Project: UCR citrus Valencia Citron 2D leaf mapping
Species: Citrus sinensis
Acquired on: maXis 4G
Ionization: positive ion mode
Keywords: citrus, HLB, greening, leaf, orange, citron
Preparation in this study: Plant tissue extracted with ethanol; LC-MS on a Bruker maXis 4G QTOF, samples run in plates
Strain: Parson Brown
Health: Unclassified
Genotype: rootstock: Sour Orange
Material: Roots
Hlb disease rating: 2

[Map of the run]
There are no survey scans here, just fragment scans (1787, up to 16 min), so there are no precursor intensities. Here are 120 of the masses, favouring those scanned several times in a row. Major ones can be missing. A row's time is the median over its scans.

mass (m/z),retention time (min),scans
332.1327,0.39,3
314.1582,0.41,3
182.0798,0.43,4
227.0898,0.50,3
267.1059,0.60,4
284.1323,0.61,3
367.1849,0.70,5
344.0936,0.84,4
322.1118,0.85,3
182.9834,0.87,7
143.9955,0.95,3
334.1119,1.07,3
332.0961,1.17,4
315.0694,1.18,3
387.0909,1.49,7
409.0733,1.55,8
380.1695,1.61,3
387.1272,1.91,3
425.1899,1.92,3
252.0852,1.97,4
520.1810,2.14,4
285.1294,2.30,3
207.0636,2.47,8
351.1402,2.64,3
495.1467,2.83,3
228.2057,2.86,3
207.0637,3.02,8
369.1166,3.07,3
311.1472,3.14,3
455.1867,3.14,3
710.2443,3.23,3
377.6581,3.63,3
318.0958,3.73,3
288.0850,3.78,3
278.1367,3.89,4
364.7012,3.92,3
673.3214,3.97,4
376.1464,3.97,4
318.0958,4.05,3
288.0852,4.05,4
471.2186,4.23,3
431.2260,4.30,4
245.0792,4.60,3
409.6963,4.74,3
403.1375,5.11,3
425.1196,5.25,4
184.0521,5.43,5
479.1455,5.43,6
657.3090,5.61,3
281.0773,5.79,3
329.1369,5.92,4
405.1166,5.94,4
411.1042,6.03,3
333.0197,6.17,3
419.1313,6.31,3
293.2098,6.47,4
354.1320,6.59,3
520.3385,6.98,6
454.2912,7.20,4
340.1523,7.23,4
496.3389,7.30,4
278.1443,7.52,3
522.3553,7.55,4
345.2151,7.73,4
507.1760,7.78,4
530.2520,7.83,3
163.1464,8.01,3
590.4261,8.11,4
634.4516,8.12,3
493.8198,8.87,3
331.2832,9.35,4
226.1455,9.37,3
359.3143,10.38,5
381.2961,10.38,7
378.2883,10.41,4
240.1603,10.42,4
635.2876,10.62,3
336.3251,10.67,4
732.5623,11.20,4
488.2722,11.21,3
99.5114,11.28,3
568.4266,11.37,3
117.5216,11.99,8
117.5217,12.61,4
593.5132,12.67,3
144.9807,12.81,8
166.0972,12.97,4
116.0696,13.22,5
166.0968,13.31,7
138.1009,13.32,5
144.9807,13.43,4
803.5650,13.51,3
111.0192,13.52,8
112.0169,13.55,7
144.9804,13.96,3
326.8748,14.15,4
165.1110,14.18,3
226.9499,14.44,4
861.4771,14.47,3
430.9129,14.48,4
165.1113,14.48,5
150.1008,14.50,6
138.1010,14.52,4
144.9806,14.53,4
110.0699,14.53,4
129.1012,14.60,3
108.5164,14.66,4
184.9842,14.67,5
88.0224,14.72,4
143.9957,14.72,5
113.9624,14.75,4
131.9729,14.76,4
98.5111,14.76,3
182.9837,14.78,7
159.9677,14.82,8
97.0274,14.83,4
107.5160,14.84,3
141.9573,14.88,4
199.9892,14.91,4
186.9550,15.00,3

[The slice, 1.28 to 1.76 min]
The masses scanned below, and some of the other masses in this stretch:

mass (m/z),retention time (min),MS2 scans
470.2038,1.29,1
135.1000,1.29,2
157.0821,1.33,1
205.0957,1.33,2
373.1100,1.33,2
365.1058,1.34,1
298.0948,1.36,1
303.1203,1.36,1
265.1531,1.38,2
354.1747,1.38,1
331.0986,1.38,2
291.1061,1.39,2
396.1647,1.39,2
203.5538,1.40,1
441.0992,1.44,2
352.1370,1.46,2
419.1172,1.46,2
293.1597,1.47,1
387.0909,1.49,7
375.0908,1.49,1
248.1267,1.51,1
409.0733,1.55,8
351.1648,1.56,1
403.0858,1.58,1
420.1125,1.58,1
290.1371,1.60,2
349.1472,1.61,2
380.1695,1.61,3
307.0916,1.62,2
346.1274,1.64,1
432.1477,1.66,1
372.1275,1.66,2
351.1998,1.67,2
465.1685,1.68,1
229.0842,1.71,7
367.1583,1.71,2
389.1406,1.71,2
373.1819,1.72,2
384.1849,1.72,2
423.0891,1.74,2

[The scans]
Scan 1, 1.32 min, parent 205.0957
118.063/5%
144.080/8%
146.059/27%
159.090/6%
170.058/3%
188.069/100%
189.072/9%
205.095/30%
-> Putatively Tryptophan (C11H12N2O2, [M+H]+): NC(Cc1c[nH]c2ccccc12)C(=O)O Alternative with the same formula: O=C(O)CNCc1c[nH]c2ccccc12.
Peaks: 118.063 C8H8N+ (C3H5NO2 lost); 144.080 C10H10N+ (CH3NO2 lost); 146.059 C9H8NO+ (C2H5NO lost); 159.090 C10H11N2+ (CH2O2 lost); 170.058 C11H8NO+ (H2O + NH3 lost); 188.069 C11H10NO2+ (NH3 lost); 205.095 C11H13N2O2+ precursor

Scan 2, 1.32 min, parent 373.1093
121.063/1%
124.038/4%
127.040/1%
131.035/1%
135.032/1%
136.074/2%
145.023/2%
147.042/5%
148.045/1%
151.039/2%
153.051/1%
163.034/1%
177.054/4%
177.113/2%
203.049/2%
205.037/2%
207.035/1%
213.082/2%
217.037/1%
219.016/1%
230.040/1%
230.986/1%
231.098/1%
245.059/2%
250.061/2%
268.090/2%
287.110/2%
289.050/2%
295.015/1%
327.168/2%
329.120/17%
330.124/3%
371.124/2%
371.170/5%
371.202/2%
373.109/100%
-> Ion formula probably C14H22NaO10+. This scan alone may not settle the call.
Peaks: 145.023 C7H6NaO2+; 153.051 C6H10NaO3+; 163.034 C7H8NaO3+; 177.054 C10H9O3+; 203.049 C6H12NaO6+; 231.098 C12H16NaO3+; 245.059 C8H14NaO7+; 329.120 C13H22NaO8+ (CO2 lost); 373.109 C14H22NaO10+ precursor

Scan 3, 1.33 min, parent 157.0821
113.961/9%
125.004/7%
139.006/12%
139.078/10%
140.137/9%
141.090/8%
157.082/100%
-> Ion formula probably C6H14NaO3+. Another ion of the same compound would help confirm this.

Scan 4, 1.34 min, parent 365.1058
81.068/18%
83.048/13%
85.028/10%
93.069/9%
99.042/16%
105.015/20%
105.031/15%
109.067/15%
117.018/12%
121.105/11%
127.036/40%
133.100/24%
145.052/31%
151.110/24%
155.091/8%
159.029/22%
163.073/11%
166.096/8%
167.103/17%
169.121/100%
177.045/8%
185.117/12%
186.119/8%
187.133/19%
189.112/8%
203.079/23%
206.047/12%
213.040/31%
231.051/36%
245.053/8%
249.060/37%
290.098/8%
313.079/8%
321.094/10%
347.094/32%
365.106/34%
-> Ion formula probably C14H21O11+. This scan alone may not settle the call.
Peaks: 81.068 C6H9+; 83.048 C5H7O+; 85.028 C4H5O2+; 93.069 C7H9+; 99.042 C5H7O2+; 117.018 C4H5O4+; 127.036 C6H7O3+; 133.100 C10H13+; 151.110 C10H15O+; 163.073 C10H11O2+; 169.121 C10H17O2+; 185.117 C10H17O3+; 189.112 C9H17O4+; 249.060 C9H13O8+; 347.094 C14H19O10+ (H2O lost); 365.106 C14H21O11+ precursor

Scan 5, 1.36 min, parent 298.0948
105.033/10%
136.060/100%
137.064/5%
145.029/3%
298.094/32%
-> Likely 5'-methylthioadenosine, CSCC1OC(n2cnc3c(N)ncnc32)C(O)C1O (C11H15N5O3S, [M+H]+).
Peaks: 105.033 C7H5O+; 136.060 C5H6N5+ protonated adenine; 298.094 C11H16N5O3S+ precursor
Structure candidates for C11H15N5O3S [M+H]+, most likely first: 78% 5'-methylthioadenosine, CSCC1OC(n2cnc3c(N)ncnc32)C(O)C1O; 22% other

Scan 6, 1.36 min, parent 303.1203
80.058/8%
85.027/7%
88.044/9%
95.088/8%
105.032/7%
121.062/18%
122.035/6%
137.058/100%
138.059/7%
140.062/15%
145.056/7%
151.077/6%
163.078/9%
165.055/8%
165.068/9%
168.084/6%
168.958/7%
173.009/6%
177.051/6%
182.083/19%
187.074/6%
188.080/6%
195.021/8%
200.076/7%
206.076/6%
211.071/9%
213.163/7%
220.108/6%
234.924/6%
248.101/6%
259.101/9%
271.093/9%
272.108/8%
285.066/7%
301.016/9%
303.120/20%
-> Ion formula probably C17H19O5+. This scan alone may not settle the call.
Peaks: 85.027 C4H5O2+; 105.032 C7H5O+; 121.062 C8H9O+; 137.058 C8H9O2+; 165.068 C13H9+; 187.074 C12H11O2+; 271.093 C16H15O4+ (CH4O lost); 303.120 C17H19O5+ precursor

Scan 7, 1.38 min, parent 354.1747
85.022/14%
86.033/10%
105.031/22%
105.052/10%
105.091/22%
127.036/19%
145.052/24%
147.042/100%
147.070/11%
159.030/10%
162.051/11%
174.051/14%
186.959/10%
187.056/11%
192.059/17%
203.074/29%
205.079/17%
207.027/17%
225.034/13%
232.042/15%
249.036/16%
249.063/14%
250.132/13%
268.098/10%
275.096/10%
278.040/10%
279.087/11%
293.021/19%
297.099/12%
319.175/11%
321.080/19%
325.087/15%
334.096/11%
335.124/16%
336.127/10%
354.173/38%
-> By mass alone: 105.091 C5H13O2+, 105.052 C4H9O3+.

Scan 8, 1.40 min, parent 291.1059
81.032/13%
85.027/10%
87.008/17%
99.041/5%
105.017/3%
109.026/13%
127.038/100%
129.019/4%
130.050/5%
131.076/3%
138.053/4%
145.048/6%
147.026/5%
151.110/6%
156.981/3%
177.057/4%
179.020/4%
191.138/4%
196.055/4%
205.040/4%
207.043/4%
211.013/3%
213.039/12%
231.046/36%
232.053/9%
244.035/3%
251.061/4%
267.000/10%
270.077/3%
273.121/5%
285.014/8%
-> Composition C12H19O8+; not identified further. Likely class: Organooxygen compounds.
Peaks: 81.032 C5H5O+; 85.027 C4H5O2+; 87.008 C3H3O3+; 127.038 C6H7O3+; 145.048 C6H9O4+; 151.110 C10H15O+; 213.039 C9H9O6+; 231.046 C9H11O7+ (C3H8O lost)
Structure candidates for C12H20O9 [M+H-H2O]+, most likely first: 18% CC(C)OC1OC(COC(=O)CC(=O)O)C(O)C(O)C1O (in silico); 82% other

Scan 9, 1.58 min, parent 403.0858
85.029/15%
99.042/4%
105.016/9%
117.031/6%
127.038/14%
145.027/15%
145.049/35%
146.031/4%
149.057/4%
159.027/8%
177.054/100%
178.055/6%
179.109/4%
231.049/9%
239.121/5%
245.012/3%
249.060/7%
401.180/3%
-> Likely formula C16H18O12 ([M+H]+, ion C16H19O12+).
Peaks: 85.029 C4H5O2+; 99.042 C5H7O2+; 105.016 C3H5O4+; 117.031 C8H5O+; 127.038 C6H7O3+; 145.027 C9H5O2+; 145.049 C6H9O4+; 159.027 C6H7O5+; 177.054 C10H9O3+; 231.049 C9H11O7+; 249.060 C9H13O8+

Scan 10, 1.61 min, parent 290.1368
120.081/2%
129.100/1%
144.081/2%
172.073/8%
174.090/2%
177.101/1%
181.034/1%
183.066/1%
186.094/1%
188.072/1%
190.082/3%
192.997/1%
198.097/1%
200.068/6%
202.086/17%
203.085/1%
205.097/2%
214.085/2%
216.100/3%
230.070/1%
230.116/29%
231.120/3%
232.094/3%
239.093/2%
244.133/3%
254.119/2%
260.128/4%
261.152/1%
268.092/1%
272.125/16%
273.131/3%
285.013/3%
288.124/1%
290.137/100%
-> Likely formula C16H19NO4 ([M+H]+, ion C16H20NO4+).
Peaks: 120.081 C8H10N+; 172.073 C11H10NO+; 174.090 C11H12NO+; 200.068 C12H10NO2+ (C4H10O2 lost); 202.086 C12H12NO2+ (C4H8O2 lost); 214.085 C13H12NO2+ (C3H8O2 lost); 216.100 C13H14NO2+ (C3H6O2 lost); 230.116 C14H16NO2+ (C2H4O2 lost); 232.094 C13H14NO3+ (C3H6O lost); 244.133 C15H18NO2+ (CH2O2 lost); 260.128 C15H18NO3+ (CH2O lost); 272.125 C16H18NO3+ (H2O lost); 290.137 C16H20NO4+ precursor

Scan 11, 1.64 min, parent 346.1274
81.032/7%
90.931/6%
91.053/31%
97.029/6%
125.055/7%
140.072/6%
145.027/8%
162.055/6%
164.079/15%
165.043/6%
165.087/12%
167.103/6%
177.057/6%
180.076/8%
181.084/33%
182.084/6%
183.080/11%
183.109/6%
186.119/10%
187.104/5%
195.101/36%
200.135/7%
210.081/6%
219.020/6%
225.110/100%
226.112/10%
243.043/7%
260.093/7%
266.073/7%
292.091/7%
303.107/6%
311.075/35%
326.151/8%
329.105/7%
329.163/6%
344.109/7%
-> Ion formula probably C18H20NO6+. This scan alone may not settle the call.
Peaks: 81.032 C5H5O+; 91.053 C7H7+; 97.029 C5H5O2+; 145.027 C9H5O2+; 162.055 C9H8NO2+; 181.084 C10H13O3+; 183.080 C13H11O+; 195.101 C11H15O3+; 225.110 C12H17O4+

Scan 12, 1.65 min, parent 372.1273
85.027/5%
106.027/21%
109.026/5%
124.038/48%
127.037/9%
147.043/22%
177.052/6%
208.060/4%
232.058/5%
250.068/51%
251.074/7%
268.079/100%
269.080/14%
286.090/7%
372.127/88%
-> Likely formula C16H21NO9 ([M+H]+, ion C16H22NO9+).
Peaks: 85.027 C4H5O2+; 106.027 C6H4NO+; 109.026 C6H5O2+; 124.038 C6H6NO2+; 127.037 C6H7O3+; 147.043 C9H7O2+; 177.052 C10H9O3+; 250.068 C12H12NO5+; 251.074 C9H15O8+; 268.079 C12H14NO6+; 286.090 C12H16NO7+ (C4H6O2 lost); 372.127 C16H22NO9+ precursor
Structure candidates for C16H21NO9 [M+H]+, most likely first: 13% CC(C)(OC1OC(COC(=O)c2cccnc2)C(O)C(O)C1O)C(=O)O (in silico); 87% other

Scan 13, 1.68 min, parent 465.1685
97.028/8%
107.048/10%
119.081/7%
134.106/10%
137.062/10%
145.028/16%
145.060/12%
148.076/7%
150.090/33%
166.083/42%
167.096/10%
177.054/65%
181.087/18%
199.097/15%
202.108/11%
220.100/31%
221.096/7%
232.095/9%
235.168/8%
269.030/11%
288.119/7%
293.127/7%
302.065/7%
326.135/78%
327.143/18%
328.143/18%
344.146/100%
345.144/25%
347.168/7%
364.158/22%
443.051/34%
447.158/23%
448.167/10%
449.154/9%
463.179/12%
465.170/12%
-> Ranked ion formulas (unconfirmed): C22H29N2O7S+, score 0.20; C24H26N4O4P+, score 0.09.

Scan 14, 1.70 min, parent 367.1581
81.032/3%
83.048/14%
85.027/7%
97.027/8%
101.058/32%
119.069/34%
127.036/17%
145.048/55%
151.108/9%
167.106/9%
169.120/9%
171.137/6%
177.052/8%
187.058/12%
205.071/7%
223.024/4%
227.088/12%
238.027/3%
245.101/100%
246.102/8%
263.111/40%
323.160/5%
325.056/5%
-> Likely formula C15H26O10 ([M+H]+, ion C15H27O10+). Likely class: Saccharolipids.
Peaks: 83.048 C5H7O+; 85.027 C4H5O2+; 97.027 C5H5O2+; 101.058 C5H9O2+; 119.069 C5H11O3+; 127.036 C6H7O3+; 145.048 C6H9O4+; 167.106 C10H15O2+; 169.120 C10H17O2+; 171.137 C10H19O2+; 177.052 C10H9O3+; 187.058 C8H11O5+; 245.101 C11H17O6+; 263.111 C11H19O7+

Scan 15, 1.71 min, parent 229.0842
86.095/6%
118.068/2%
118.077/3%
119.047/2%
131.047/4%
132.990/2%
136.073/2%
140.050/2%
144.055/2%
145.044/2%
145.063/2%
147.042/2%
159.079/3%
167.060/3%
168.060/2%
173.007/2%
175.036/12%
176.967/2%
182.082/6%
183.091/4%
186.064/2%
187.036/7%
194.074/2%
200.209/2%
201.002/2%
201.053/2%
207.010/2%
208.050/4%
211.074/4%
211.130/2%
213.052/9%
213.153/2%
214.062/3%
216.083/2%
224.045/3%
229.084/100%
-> Precursor loses C2H4 to 201.053, C3H6 to 187.036. By mass alone: 86.095 C5H12N+.

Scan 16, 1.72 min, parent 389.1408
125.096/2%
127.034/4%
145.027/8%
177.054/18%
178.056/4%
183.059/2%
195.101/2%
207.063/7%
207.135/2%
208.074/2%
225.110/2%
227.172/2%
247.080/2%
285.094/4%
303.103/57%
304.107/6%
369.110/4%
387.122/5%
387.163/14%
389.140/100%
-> Comes out with scan 14, and the two masses fit one molecule, C15H26O10, as [M+H]+ there and [M+Na]+ here. The ion is then C15H26NaO10+.
Peaks: 125.096 C8H13O+; 145.027 C9H5O2+; 177.054 C10H9O3+; 207.063 C11H11O4+; 389.140 C15H26NaO10+ precursor

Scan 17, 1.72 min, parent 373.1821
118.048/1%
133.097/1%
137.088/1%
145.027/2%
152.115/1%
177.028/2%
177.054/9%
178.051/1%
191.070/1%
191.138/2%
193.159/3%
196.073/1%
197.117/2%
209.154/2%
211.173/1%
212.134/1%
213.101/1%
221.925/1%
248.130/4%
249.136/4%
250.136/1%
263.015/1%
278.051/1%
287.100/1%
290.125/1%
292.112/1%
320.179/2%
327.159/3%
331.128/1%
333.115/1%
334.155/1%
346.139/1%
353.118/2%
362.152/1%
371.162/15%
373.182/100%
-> Ion formula probably C16H30NaO8+. Another ion of the same compound would help confirm this.

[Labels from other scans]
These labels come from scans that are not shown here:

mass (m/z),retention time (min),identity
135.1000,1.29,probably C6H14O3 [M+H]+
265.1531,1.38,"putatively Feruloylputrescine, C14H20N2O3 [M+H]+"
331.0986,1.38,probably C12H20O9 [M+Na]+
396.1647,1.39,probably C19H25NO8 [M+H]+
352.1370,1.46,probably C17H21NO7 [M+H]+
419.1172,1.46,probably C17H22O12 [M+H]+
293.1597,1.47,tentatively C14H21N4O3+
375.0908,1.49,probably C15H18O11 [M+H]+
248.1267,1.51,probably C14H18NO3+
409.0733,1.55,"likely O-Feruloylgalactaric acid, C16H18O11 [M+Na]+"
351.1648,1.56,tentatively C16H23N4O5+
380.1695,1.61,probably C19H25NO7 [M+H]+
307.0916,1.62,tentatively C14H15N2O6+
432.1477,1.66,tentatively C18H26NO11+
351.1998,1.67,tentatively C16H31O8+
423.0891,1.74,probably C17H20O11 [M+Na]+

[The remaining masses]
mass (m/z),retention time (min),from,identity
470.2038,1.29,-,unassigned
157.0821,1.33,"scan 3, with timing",probably [M+Na]+ of the molecule that gives 135.1000 (C6H14O3)
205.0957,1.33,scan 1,"putatively Tryptophan or an isomer, C11H12N2O2 [M+H]+"
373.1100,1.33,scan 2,tentatively C14H22NaO10+
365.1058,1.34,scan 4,tentatively C14H21O11+
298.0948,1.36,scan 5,"likely 5'-methylthioadenosine, C11H15N5O3S [M+H]+"
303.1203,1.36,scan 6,tentatively C17H19O5+
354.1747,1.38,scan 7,unassigned
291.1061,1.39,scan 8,C12H19O8+
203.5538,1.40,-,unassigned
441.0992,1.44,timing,probably [M+Na]+ of the molecule that gives 419.1172 (C17H22O12)
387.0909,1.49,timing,probably [M+H]+ of the molecule that gives 409.0733 (likely O-Feruloylgalactaric acid)
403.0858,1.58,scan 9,probably C16H18O12 [M+H]+
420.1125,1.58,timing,probably [M+NH4]+ of the molecule that gives 403.0858 (C16H18O12)
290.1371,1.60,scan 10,probably C16H19NO4 [M+H]+
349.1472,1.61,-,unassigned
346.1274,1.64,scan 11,tentatively C18H20NO6+
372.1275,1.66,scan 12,probably C16H21NO9 [M+H]+
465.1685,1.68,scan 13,unassigned
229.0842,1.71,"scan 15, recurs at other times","unassigned (perhaps background, or a peak's tail)"
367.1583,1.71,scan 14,probably C15H26O10 [M+H]+
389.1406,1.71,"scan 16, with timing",probably [M+Na]+ of the molecule that gives 367.1583 (C15H26O10)
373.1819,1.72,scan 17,tentatively C16H30NaO8+
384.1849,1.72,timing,probably [M+NH4]+ of the molecule that gives 367.1583 (C15H26O10)

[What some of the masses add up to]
- At 1.29 min, 2 masses probably come from one molecule, C6H14O3: 135.1000 [M+H]+ and 157.0821 [M+Na]+.
- At 1.46 min, 2 masses probably come from one molecule, C17H22O12: 419.1172 [M+H]+ and 441.0992 [M+Na]+.
- At 1.55 min, 2 masses probably come from one molecule, likely O-Feruloylgalactaric acid (C16H18O11): 409.0733 [M+Na]+ and 387.0909 [M+H]+.
- At 1.58 min, 2 masses probably come from one molecule, C16H18O12: 403.0858 [M+H]+ and 420.1125 [M+NH4]+.
- At 1.71 min, 3 masses probably come from one molecule, C15H26O10: 367.1583 [M+H]+, 389.1406 [M+Na]+ and 384.1849 [M+NH4]+.